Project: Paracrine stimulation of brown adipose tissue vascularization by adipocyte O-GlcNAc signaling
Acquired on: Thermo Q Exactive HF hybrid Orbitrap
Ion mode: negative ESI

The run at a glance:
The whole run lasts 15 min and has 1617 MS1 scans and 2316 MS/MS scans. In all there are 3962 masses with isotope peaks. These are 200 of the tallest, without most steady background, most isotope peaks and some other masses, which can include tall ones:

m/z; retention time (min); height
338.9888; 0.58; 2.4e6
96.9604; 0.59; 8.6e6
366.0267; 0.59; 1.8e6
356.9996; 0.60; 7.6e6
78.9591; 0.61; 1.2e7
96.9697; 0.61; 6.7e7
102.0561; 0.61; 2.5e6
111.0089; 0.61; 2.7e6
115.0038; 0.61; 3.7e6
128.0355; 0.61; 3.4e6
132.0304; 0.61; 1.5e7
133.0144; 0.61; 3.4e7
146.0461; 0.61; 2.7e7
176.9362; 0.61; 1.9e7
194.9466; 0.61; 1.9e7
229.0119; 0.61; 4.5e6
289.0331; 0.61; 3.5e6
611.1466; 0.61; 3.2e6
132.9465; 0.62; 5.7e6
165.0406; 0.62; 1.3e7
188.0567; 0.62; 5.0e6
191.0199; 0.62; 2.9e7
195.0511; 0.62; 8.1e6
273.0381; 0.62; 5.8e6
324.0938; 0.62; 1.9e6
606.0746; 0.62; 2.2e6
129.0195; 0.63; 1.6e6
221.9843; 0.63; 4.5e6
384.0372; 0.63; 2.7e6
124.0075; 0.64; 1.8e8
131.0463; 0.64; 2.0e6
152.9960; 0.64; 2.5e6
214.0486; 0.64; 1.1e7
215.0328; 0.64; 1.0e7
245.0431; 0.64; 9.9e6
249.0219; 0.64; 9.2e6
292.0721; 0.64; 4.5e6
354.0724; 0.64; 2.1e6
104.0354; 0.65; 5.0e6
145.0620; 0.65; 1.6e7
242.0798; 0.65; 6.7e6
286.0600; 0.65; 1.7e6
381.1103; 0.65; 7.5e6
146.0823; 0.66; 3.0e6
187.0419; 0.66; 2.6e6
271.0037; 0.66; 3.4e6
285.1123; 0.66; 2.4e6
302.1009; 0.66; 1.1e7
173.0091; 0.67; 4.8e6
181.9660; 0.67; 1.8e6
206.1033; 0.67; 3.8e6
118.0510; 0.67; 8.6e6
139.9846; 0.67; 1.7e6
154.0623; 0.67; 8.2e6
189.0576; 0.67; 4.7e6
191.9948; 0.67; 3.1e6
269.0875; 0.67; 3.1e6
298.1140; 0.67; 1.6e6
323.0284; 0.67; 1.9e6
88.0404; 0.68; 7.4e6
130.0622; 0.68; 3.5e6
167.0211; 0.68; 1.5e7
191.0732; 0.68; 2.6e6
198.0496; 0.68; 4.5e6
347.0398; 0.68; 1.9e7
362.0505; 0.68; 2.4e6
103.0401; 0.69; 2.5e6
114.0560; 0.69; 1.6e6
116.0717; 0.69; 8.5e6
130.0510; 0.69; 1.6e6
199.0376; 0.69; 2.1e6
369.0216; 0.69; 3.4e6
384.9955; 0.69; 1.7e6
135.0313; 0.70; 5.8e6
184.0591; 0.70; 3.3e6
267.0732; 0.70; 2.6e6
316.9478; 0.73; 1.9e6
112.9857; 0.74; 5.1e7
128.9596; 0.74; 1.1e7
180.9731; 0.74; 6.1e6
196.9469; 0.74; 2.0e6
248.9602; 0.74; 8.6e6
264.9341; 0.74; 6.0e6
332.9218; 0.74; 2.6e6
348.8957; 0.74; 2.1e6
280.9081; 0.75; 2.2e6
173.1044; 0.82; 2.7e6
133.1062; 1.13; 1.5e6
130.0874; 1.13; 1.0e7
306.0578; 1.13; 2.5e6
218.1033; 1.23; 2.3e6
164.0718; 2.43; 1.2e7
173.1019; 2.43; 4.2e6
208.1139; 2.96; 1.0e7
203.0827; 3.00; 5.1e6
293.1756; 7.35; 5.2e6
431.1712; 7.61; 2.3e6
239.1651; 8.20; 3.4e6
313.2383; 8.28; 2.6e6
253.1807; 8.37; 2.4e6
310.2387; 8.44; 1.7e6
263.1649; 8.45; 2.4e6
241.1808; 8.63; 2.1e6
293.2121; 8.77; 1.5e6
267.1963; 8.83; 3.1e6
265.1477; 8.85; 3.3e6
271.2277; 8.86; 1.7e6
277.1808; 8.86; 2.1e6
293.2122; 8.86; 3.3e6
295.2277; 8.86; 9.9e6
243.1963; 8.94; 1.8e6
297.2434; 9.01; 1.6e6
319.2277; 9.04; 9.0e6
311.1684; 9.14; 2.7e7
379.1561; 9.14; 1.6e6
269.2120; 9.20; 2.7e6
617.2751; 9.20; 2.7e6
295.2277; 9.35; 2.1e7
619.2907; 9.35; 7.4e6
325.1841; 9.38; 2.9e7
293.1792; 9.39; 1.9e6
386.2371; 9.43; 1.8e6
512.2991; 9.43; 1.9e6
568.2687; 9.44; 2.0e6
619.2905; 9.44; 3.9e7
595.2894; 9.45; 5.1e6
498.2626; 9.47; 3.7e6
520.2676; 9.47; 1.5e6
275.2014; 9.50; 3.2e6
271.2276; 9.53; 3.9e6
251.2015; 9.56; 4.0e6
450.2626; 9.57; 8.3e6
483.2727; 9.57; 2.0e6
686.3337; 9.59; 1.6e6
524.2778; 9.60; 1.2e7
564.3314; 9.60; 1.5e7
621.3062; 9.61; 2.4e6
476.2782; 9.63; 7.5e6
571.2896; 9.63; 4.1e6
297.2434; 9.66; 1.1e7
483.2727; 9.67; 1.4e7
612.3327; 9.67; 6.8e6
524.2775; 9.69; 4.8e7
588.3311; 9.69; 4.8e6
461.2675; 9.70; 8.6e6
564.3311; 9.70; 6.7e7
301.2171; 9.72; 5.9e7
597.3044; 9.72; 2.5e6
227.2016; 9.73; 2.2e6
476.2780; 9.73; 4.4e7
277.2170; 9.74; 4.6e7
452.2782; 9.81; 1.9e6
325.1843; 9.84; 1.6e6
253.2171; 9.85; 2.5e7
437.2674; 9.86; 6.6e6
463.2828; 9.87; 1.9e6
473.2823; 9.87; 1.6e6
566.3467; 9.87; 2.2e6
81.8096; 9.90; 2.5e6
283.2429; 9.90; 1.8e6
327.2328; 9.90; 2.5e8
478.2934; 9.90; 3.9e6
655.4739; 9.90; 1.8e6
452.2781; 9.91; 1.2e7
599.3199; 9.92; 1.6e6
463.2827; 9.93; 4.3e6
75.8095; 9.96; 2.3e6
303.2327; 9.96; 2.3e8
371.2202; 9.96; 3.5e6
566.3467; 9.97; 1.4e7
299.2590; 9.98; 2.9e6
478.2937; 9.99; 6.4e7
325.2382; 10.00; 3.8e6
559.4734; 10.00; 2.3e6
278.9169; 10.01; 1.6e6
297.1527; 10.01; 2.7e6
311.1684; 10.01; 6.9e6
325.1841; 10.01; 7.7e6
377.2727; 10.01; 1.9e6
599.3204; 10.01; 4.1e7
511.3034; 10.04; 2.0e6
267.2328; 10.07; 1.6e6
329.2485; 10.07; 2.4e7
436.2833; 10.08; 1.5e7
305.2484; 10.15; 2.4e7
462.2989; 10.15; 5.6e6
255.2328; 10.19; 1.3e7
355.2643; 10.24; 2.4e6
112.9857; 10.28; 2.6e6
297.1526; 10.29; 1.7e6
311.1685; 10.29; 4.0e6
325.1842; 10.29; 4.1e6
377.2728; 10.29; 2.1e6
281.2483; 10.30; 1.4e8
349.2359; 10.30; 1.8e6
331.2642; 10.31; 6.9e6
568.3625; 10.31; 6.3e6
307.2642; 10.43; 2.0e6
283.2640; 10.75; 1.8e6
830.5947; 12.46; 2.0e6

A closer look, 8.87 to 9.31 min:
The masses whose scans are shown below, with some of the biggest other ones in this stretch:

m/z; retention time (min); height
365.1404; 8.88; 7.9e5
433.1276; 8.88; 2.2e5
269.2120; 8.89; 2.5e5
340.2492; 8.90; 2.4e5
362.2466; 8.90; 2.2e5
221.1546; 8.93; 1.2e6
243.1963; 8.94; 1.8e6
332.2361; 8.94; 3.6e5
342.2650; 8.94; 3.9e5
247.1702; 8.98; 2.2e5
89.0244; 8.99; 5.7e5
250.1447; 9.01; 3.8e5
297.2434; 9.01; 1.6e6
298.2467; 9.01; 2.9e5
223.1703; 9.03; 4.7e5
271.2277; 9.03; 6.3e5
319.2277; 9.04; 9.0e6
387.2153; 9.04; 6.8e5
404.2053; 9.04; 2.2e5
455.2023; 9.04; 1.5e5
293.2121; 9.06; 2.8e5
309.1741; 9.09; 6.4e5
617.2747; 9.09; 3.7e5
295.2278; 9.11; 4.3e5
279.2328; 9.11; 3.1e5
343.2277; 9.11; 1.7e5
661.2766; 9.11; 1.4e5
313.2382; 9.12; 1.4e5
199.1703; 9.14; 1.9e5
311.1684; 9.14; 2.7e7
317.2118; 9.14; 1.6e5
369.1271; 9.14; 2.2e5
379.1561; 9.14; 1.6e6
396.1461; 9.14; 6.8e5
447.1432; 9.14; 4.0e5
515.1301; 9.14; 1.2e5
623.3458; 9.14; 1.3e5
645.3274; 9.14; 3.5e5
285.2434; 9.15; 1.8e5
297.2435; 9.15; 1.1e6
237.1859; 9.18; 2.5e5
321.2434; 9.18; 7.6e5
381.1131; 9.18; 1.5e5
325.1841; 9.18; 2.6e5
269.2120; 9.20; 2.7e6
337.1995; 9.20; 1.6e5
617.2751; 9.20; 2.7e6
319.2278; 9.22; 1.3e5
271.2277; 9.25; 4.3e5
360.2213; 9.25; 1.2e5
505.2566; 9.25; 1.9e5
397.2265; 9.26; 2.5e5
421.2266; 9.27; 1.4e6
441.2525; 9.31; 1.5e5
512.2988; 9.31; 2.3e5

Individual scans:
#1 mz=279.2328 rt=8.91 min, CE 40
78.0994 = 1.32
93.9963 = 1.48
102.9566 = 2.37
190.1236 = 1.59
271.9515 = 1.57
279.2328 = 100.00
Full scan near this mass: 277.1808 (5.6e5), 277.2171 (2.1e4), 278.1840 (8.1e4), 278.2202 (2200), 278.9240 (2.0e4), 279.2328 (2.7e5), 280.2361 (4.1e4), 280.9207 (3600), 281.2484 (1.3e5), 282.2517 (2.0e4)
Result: Tentative composition C18H31O2-.

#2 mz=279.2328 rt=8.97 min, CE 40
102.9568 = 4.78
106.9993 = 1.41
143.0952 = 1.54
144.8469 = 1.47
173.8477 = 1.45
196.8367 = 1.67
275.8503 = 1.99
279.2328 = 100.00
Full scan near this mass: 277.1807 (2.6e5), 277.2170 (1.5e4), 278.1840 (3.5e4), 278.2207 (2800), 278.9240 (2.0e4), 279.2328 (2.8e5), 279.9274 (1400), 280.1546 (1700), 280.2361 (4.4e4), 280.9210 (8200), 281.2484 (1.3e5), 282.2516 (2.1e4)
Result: Tentative composition C18H31O2-.

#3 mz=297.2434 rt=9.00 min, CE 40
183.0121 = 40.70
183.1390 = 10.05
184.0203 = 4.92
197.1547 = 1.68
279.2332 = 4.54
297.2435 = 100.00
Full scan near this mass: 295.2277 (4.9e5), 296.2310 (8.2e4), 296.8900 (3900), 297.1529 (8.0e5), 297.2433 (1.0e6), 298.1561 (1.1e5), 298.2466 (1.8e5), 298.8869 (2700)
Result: Composition C18H33O3-; not identified further.

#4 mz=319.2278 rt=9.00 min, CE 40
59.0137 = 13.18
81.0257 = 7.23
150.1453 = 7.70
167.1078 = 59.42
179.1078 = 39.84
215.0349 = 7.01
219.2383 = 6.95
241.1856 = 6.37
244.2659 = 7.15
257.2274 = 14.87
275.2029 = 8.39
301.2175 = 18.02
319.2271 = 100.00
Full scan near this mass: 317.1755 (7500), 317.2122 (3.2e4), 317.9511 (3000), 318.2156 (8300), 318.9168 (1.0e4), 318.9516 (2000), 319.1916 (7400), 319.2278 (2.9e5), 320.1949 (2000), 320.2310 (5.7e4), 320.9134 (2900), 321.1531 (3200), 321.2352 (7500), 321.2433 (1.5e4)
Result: Tentative composition C18H32NaO3-. Another ion of the same compound would help confirm this.
Annotated peaks:
59.0137: C2H3O2-
167.1078: C10H15O2-
179.1078: C11H15O2-
319.2271: C18H32NaO3- precursor

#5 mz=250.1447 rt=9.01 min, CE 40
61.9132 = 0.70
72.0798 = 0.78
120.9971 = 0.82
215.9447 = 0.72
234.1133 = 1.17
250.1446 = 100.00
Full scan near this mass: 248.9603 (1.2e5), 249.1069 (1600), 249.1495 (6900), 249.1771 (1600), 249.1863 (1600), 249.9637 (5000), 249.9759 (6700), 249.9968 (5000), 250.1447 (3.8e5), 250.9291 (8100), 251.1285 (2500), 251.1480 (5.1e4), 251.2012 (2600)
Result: Tentative composition C14H20NO3-.

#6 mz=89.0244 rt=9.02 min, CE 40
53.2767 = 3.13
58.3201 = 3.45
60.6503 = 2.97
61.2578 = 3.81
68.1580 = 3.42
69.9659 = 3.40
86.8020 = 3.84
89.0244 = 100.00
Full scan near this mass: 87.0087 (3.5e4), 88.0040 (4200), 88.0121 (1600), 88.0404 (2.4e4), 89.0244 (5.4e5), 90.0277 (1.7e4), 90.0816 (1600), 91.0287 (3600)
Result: Composition C3H5O3-; not identified further. This scan alone may not settle the call.

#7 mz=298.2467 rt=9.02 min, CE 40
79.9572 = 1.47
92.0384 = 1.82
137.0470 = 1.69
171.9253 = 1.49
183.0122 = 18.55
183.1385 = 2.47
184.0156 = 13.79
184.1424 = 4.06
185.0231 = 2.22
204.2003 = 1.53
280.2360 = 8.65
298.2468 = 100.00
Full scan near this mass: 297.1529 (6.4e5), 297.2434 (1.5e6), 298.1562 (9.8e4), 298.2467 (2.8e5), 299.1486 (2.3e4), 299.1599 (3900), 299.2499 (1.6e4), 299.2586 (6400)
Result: Composition C18H33O3-; not identified further. What was isolated is the M+1 isotope of that ion.

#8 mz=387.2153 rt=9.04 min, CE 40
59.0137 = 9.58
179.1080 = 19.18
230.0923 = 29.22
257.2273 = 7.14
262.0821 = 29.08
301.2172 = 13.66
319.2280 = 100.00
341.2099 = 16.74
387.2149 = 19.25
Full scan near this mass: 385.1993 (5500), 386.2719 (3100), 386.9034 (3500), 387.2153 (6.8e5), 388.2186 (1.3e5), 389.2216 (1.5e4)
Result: Composition C21H32NaO5-; not identified further. Another ion of the same compound would help confirm this.
Annotated peaks:
59.0137: C2H3O2-
179.1080: C11H15O2-
230.0923: C12H15NaO3-•
257.2273: C19H29-
262.0821: C12H15NaO5-•
301.2172: C20H29O2- (CH3NaO3 lost)
319.2280: C20H31O3- (CHNaO2 lost)
341.2099: C20H30NaO3- (CH2O2 lost)
387.2149: C21H32NaO5- precursor

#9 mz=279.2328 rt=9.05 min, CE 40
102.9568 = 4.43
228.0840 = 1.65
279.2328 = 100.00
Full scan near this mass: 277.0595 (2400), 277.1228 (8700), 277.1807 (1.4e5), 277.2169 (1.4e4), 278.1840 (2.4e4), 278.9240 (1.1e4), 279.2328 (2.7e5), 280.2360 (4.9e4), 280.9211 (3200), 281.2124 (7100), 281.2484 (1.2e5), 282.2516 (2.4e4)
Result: Tentative composition C18H31O2-. This scan alone may not settle the call.

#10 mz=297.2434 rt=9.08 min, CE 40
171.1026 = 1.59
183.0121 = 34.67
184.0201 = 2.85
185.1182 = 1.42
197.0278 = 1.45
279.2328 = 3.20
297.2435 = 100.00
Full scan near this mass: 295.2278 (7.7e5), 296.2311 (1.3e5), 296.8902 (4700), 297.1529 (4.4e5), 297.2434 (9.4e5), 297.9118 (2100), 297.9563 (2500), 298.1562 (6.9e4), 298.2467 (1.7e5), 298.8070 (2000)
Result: Composition C18H33O3-; not identified further.

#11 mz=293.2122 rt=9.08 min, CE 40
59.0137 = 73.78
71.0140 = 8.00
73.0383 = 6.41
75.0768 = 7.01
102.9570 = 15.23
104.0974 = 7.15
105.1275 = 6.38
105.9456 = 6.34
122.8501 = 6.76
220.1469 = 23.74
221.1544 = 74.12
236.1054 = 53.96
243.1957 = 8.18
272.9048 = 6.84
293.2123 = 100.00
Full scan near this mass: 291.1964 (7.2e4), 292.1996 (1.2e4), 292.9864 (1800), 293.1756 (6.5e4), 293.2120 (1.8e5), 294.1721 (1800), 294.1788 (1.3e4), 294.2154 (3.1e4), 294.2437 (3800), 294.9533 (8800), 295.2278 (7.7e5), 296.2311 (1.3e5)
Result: Tentative composition C18H29O3-.
Annotated peaks:
59.0137: C2H3O2-
71.0140: C3H3O2-
220.1469: C14H20O2-•
221.1544: C14H21O2- (C4H8O lost)
243.1957: C14H27O3- (C4H2 lost)
293.2123: C18H29O3- precursor

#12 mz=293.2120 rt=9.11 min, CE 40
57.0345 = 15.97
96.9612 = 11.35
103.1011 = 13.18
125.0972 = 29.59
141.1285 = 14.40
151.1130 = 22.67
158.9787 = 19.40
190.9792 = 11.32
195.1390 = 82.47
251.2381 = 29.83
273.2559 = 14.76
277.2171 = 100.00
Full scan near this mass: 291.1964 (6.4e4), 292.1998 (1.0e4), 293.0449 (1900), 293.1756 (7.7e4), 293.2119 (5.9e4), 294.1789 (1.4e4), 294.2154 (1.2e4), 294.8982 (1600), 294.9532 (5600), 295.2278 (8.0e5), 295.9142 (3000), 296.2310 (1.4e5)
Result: Tentative composition C18H29O3-. The spectrum may be mixed.

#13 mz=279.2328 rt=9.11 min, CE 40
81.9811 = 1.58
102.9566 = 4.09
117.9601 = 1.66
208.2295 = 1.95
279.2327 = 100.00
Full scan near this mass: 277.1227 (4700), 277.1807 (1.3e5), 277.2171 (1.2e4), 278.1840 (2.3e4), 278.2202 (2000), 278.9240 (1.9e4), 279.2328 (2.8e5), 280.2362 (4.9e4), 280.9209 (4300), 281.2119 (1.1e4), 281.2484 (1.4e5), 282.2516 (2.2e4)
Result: Tentative composition C18H31O2-.

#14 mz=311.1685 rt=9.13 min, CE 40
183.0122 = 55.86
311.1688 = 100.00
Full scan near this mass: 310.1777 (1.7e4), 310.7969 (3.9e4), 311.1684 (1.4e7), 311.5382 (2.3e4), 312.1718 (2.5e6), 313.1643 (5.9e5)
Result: Composition C17H27O3S-; not identified further.
Annotated peaks:
183.0122: C8H7O3S-
311.1688: C17H27O3S- precursor

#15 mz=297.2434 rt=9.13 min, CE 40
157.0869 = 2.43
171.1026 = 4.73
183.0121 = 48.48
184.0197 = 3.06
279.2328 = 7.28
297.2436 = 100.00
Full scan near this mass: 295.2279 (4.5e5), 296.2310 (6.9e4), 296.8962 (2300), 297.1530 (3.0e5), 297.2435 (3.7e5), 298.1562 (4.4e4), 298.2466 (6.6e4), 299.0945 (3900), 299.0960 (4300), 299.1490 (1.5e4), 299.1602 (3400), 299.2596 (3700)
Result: Composition C18H33O3-; not identified further.

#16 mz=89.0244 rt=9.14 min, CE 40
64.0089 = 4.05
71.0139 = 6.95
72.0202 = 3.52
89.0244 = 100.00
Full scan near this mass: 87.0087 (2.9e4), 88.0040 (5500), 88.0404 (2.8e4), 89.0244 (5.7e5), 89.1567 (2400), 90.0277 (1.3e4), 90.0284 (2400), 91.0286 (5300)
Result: Likely formula C3H6O3 ([M-H]-, ion C3H5O3-).

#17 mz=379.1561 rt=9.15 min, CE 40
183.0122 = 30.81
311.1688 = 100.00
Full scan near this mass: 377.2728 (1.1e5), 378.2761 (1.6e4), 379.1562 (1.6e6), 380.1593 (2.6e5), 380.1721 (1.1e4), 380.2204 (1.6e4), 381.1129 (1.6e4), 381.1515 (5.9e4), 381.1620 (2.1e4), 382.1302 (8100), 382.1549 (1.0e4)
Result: Appears at about the same time as scan 14, and together they fit one molecule, C17H28O3S, as [M-H]- there and [M-H+HCOONa]- here. That would make the ion C18H28NaO5S-.
Annotated peaks:
183.0122: C8H7O3S-
311.1688: C17H27O3S- (CHNaO2 lost)

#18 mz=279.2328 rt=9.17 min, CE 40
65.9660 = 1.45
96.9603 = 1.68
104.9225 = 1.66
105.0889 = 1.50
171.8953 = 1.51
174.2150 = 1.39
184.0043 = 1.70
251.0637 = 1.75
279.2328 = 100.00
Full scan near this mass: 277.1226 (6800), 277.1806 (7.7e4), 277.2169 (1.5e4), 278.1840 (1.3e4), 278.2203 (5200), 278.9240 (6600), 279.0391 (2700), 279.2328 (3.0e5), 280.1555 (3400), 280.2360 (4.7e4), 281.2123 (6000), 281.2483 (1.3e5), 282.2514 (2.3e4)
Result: Tentative composition C18H31O2-.

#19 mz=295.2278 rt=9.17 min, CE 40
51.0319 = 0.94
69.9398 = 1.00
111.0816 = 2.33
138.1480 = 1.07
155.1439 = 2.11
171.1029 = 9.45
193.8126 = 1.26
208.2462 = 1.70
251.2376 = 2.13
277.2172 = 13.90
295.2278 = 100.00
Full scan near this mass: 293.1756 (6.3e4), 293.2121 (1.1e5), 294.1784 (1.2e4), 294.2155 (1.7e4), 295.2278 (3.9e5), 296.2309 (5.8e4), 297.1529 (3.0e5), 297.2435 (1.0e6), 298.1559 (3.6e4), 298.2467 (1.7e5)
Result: Tentatively the lipid FA 18:2;O (C18H32O3, [M-H]-).
Annotated peaks:
111.0816: C7H11O-
155.1439: C10H19O-
171.1029: C9H15O3-
251.2376: C17H31O- (CO2 lost)
277.2172: C18H29O2- (H2O lost)
295.2278: C18H31O3- precursor

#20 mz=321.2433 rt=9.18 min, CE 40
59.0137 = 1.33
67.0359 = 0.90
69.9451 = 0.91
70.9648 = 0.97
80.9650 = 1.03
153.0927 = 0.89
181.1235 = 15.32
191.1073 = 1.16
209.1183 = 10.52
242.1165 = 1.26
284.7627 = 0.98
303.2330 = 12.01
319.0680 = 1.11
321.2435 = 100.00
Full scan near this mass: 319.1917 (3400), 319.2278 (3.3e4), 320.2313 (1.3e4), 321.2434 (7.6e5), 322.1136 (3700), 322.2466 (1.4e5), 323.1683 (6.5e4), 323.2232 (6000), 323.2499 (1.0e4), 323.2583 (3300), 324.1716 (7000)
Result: [M-H]- of C20H34O3. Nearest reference: FA 20:3;O; the fit is partial. The places of the oxygens and of any double bond are not determined. Compound class: fatty acid.
Annotated peaks:
59.0137: C2H3O2-
181.1235: C11H17O2-
191.1073: C12H15O2-
209.1183: C12H17O3-
303.2330: C20H31O2- (H2O lost)
321.2435: C20H33O3- precursor

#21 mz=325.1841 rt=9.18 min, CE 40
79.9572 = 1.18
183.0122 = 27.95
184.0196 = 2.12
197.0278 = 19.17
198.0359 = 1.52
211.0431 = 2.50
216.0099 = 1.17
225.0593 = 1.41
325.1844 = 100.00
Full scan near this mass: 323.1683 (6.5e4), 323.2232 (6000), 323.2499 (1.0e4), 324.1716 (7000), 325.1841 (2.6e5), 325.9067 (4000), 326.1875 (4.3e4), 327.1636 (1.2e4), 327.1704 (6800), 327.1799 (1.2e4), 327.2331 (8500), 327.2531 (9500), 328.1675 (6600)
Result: [M-H]- of C18H30O3S; a weak lead is 4-dodecan-6-ylbenzenesulfonic acid, CCCCCCC(CCCCC)c1ccc(S(=O)(=O)O)cc1 or something close to it.
Annotated peaks:
183.0122: C8H7O3S-
197.0278: C9H9O3S-
211.0431: C10H11O3S-
225.0593: C11H13O3S-
325.1844: C18H29O3S- precursor

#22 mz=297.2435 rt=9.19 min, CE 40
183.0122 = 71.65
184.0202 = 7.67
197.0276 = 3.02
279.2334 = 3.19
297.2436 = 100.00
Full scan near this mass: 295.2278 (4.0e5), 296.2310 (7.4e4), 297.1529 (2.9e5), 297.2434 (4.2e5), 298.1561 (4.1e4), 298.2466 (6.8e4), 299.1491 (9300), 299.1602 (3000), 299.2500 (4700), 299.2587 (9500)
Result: Composition C18H33O3-; not identified further.

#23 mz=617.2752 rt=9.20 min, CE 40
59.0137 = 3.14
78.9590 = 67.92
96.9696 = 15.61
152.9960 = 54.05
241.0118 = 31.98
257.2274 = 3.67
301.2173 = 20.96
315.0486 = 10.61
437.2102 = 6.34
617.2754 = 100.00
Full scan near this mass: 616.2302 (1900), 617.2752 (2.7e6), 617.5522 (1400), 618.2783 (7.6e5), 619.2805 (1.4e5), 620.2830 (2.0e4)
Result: Fragments are those of a lysophosphatidylinositol. Mass fits LPI 20:5, C29H47O12P, as [M-H]-.
Annotated peaks:
59.0137: C2H3O2-
78.9590: O3P-
96.9696: H2O4P-
152.9960: C3H6O5P-
241.0118: C6H10O8P-
257.2274: C19H29-
301.2173: C20H29O2-
315.0486: C9H16O10P-
437.2102: C23H34O6P-
617.2754: C29H46O12P- precursor

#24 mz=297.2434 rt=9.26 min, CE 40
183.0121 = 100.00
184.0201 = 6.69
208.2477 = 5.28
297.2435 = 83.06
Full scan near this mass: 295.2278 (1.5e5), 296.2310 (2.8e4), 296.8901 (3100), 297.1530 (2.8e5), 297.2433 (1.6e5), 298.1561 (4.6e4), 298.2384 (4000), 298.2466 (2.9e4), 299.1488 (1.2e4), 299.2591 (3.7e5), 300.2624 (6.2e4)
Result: Composition C18H33O3-; not identified further. The spectrum may be mixed.

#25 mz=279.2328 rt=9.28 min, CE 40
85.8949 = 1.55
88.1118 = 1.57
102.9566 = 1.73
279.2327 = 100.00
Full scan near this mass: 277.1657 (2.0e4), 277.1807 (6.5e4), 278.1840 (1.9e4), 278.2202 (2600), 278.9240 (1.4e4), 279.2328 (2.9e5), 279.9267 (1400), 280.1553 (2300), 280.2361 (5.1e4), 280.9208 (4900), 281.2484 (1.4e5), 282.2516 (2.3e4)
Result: Tentative composition C18H31O2-.

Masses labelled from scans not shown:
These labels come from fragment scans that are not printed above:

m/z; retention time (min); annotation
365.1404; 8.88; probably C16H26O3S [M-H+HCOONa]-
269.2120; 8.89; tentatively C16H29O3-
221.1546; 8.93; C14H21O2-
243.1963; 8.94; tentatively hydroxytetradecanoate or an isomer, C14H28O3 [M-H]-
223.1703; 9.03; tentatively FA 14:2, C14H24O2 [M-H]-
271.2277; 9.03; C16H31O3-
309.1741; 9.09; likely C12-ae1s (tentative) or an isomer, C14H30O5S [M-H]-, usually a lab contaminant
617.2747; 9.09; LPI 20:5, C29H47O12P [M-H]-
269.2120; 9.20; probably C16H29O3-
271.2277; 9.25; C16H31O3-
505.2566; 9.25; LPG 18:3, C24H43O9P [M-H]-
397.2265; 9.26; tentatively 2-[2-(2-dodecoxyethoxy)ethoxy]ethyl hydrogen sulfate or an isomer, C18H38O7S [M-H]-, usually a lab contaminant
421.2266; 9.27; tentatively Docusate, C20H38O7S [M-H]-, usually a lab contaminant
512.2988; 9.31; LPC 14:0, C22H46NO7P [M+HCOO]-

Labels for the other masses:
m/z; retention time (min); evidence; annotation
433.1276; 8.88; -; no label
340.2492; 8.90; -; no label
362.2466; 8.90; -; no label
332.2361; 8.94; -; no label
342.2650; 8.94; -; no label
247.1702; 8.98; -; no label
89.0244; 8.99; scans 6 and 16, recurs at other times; probably C3H6O3 [M-H]- (perhaps background, or a peak's tail)
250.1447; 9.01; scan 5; tentatively C14H20NO3-
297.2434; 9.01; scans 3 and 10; probably C18H33O3-
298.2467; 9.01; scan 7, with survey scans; probably an isotope peak of 297.2434
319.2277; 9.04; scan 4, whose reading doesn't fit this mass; no label
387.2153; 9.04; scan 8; probably C21H32NaO5-
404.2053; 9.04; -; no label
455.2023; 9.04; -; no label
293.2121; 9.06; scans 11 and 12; tentatively C18H29O3-
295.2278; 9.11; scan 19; tentatively FA 18:2;O, C18H32O3 [M-H]-
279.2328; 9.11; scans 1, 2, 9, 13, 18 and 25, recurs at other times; tentatively C18H31O2- (perhaps background, or a peak's tail)
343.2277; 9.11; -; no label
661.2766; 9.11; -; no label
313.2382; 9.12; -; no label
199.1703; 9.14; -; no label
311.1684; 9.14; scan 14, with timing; probably [M-H]- of the molecule that gives 379.1561 (C17H28O3S)
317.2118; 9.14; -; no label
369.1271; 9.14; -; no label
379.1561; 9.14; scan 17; probably C17H28O3S [M-H+HCOONa]-
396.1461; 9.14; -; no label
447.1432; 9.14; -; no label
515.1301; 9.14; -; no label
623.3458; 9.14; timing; probably [2M-H]- of the molecule that gives 379.1561 (C17H28O3S)
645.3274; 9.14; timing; probably [2M+Na-2H]- of the molecule that gives 379.1561 (C17H28O3S)
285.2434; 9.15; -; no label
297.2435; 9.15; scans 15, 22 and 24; probably C18H33O3-
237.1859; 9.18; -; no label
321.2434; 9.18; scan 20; tentatively FA 20:3;O or an isomer, C20H34O3 [M-H]-
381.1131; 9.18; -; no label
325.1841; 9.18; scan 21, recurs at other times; tentatively 4-dodecan-6-ylbenzenesulfonic acid or an isomer, C18H30O3S [M-H]-, usually a lab contaminant (perhaps background, or a peak's tail)
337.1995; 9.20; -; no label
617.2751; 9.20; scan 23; LPI 20:5, C29H47O12P [M-H]-
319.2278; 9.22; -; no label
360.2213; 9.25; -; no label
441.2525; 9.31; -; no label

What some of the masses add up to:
- At 9.14 min, 4 masses probably come from one molecule, C17H28O3S: 379.1561 [M-H+HCOONa]-, 311.1684 [M-H]-, 623.3458 [2M-H]- and 645.3274 [2M+Na-2H]-.